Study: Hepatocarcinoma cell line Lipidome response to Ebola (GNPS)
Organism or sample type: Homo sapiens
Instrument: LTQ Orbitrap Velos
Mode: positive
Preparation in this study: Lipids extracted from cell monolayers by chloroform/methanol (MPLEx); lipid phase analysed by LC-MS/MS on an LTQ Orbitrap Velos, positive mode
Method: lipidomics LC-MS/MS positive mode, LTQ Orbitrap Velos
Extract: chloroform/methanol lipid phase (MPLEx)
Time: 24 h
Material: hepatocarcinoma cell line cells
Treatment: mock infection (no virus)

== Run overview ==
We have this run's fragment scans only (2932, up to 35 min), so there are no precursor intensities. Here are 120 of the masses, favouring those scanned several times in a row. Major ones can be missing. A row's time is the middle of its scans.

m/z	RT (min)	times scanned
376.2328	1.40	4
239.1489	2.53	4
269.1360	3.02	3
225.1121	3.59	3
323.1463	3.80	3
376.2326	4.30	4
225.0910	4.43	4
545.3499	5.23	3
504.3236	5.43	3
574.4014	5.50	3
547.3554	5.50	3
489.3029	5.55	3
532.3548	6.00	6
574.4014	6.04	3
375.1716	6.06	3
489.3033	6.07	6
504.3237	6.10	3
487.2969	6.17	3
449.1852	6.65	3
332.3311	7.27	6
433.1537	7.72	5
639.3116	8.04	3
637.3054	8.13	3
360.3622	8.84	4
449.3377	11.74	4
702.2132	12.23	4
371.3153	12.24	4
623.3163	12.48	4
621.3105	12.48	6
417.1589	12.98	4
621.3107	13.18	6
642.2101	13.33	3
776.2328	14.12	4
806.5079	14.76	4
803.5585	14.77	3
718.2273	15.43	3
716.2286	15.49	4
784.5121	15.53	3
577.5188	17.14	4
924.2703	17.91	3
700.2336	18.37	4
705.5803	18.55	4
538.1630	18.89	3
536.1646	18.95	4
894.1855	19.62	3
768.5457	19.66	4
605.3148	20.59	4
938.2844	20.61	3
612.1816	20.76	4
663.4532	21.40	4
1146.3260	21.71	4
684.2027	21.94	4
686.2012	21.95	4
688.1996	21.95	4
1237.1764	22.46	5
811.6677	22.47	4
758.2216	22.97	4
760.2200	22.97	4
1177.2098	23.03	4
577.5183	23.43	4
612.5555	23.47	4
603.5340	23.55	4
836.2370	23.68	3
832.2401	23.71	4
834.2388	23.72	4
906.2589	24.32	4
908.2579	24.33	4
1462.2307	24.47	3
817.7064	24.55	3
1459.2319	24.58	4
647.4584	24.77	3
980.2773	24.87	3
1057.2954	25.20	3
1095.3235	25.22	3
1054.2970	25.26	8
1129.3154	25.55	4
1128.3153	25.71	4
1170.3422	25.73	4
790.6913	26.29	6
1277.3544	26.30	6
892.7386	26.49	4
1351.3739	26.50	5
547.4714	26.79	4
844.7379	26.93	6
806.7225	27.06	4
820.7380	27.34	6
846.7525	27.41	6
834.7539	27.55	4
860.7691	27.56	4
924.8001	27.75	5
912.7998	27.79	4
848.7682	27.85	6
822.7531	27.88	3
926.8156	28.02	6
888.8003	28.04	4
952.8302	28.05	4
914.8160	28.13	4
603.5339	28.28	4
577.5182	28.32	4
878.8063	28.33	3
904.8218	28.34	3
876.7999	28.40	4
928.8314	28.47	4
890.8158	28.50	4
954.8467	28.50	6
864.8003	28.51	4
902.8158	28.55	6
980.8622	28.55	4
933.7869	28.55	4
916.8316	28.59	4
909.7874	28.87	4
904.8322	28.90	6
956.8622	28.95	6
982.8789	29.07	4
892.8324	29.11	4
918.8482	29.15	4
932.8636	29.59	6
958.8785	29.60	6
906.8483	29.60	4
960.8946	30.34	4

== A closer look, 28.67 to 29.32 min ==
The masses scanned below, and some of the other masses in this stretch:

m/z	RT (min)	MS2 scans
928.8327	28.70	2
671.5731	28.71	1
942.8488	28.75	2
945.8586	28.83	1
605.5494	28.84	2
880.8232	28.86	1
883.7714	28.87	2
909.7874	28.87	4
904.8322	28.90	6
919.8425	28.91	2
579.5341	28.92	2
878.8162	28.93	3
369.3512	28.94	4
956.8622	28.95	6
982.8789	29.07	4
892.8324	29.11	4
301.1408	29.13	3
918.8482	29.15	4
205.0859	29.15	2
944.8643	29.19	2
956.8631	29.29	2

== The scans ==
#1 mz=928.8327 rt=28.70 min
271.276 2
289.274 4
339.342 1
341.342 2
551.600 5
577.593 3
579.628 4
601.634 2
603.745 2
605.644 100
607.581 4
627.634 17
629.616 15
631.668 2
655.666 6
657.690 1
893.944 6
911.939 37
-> Tentative composition C59H110NO6+.

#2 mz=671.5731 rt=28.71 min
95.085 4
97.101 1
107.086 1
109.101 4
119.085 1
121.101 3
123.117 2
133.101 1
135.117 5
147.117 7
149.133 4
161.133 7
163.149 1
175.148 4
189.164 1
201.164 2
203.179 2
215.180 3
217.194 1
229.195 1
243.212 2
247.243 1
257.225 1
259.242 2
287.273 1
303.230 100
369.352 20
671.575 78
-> Tentatively the lipid CE 18:2 (C45H76O2, [M+Na]+). (p = 0.58)

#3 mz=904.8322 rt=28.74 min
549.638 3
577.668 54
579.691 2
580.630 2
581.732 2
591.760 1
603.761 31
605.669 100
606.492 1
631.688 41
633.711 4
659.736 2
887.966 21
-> Tentative composition C57H110NO6+.

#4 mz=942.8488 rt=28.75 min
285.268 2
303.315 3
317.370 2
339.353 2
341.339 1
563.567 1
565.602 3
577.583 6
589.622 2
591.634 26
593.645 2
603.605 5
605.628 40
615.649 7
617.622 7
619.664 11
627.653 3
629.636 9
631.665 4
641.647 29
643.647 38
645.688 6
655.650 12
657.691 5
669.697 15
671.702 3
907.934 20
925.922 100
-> Assigned product ions: 641.647 C41H85O4+, 617.622 C42H81O2+. Tentative composition C60H112NO6+.

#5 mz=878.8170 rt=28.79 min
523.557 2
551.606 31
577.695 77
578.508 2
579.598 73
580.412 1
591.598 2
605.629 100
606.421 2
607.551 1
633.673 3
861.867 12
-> Tentative composition C55H108NO6+.

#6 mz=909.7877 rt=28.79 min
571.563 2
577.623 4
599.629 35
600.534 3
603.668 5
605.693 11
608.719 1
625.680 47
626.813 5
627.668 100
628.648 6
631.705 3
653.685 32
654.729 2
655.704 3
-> Composition C57H106NaO6+; not identified further. A better scan would help confirm this.

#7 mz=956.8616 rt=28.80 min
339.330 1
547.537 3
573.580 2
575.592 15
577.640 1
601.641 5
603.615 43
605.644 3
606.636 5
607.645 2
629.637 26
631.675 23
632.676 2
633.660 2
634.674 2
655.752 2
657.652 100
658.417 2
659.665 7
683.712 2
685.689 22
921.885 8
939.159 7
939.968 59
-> Tentative composition C61H114NO6+. A better scan would help confirm this.

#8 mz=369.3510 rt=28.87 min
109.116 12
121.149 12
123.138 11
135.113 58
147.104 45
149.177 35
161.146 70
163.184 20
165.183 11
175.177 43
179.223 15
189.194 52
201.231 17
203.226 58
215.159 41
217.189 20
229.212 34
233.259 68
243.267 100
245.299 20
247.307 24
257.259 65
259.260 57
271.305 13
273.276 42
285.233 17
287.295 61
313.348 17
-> Tentative composition C27H45+. A better scan would help confirm this. Much of the strong signal is not assigned to this ion.

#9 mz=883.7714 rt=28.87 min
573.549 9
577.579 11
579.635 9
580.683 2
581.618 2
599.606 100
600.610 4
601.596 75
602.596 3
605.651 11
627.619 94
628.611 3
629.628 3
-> Composition C55H104NaO6+; not identified further. A better scan would help confirm this.

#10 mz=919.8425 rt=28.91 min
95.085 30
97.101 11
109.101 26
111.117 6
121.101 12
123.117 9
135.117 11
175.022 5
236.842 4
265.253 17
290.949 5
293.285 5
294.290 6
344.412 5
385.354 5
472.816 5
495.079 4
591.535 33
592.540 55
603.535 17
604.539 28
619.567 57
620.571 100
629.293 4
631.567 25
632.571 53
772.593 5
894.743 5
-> Tentative composition C57H111N2O6+. Another ion of the same compound would help confirm this. (p = 0.76)

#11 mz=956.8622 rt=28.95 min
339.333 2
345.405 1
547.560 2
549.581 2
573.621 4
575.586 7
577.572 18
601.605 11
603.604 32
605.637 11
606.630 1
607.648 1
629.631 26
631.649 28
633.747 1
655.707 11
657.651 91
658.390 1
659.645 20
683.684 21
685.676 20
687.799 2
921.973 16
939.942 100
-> Tentative composition C61H114NO6+.

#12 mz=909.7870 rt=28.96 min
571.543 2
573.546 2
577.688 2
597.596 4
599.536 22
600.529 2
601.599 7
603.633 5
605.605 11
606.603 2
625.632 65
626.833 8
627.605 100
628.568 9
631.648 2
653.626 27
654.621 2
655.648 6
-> Likely formula C57H106O6 ([M+Na]+, ion C57H106NaO6+). (p = 0.89) Likely class: Glycerolipids. A better scan would help confirm this.

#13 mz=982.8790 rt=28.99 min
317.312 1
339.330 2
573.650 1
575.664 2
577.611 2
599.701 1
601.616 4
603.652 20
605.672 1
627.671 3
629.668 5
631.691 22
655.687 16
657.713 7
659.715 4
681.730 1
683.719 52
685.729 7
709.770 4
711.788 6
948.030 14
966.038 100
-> Tentative composition C63H116NO6+. Much of the strong signal is not assigned to this ion.

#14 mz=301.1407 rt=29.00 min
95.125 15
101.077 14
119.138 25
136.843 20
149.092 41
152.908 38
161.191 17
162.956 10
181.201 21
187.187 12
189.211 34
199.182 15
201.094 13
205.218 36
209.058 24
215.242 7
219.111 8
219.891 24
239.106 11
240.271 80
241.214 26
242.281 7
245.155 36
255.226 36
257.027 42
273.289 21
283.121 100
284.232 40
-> Tentative composition C16H22NaO4+. Much of the strong signal is not assigned to this ion.

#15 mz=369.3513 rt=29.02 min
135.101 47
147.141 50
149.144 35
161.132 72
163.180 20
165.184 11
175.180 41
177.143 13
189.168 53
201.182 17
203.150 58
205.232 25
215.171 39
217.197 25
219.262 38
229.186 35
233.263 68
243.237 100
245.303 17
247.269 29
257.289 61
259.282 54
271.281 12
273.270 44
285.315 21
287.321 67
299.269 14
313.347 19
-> Tentative composition C27H45+. A better scan would help confirm this. Much of the strong signal is not assigned to this ion.

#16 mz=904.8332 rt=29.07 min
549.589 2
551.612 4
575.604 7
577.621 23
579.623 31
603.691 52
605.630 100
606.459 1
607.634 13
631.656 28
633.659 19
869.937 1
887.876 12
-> Appears at about the same time as scan 12, and the two masses fit one molecule, C57H106O6, as [M+Na]+ there and [M+NH4]+ here. That would make the ion C57H110NO6+.

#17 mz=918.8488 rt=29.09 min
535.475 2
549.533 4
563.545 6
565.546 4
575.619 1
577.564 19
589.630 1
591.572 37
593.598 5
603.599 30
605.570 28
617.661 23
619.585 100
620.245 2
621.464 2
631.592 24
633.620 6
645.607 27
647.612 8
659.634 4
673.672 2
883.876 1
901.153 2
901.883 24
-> Tentative composition C58H112NO6+.

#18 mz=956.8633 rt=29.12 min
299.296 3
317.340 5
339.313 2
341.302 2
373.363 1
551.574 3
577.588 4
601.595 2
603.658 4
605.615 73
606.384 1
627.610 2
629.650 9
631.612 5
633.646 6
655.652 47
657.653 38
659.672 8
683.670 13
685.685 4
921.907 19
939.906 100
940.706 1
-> Fragment formulas: 683.670 C47H87O2+, 659.672 C45H87O2+, 657.653 C45H85O2+. Composition C61H114NO6+; not identified further.

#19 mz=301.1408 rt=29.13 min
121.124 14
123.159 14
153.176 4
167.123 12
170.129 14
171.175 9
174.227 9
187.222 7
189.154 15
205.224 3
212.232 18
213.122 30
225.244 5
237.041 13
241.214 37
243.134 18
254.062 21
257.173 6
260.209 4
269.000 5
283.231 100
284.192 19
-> Composition C16H22NaO4+; not identified further. Another ion of the same compound would help confirm this.

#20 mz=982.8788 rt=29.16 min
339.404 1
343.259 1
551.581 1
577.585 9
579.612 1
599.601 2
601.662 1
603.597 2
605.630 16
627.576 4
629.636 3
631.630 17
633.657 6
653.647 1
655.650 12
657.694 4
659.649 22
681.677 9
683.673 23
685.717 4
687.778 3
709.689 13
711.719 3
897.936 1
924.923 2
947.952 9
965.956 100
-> Composition C63H116NO6+; not identified further.

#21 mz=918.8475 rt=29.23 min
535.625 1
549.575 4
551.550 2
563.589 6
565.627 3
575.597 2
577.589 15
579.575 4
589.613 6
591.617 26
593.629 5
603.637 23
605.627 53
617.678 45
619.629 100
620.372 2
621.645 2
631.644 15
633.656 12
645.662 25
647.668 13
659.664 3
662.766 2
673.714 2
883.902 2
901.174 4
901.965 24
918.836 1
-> Composition C58H112NO6+; not identified further. A better scan would help confirm this.

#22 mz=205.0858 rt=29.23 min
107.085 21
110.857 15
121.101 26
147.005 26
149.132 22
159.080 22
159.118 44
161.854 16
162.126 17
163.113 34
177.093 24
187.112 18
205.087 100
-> Assigned product ions: 159.080 C11H11O+, 121.101 C9H13+, 107.085 C8H11+. Tentative composition C12H13O3+.

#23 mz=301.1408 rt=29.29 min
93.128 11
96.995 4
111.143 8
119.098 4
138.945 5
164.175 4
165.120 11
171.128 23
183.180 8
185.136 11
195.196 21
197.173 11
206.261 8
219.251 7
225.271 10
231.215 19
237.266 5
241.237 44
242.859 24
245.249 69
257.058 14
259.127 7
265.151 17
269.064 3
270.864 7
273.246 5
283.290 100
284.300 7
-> Tentative composition C16H22NaO4+. A better scan would help confirm this.

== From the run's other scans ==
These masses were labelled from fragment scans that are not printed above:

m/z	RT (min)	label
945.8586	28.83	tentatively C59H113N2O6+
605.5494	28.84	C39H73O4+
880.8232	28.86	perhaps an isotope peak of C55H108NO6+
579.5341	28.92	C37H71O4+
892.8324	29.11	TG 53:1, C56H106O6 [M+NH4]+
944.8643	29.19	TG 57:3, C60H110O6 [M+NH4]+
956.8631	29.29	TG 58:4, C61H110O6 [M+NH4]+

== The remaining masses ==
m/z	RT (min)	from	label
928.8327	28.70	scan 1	tentatively C59H110NO6+
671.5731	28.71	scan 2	tentatively CE 18:2, C45H76O2 [M+Na]+
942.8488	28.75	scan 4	tentatively C60H112NO6+
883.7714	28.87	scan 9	probably C55H104NaO6+
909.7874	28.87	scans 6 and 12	probably C57H106O6 [M+Na]+
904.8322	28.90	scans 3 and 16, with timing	probably [M+NH4]+ of the molecule that gives 909.7874 (C57H106O6)
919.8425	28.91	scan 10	tentatively C57H111N2O6+
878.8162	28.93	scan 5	tentatively C55H108NO6+
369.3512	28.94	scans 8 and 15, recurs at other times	tentatively C27H45+ (the spectrum may be mixed) (perhaps background, or a peak's tail)
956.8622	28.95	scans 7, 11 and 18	tentatively C61H114NO6+
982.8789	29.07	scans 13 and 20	tentatively C63H116NO6+ (the spectrum may be mixed)
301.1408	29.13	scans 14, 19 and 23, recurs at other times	tentatively C16H22NaO4+ (the spectrum may be mixed) (perhaps background, or a peak's tail)
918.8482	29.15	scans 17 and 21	tentatively C58H112NO6+
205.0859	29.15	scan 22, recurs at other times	tentatively C12H13O3+ (perhaps background, or a peak's tail)

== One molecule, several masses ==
- At 28.87 min, 2 masses probably come from one molecule, C57H106O6: 909.7874 [M+Na]+ and 904.8322 [M+NH4]+.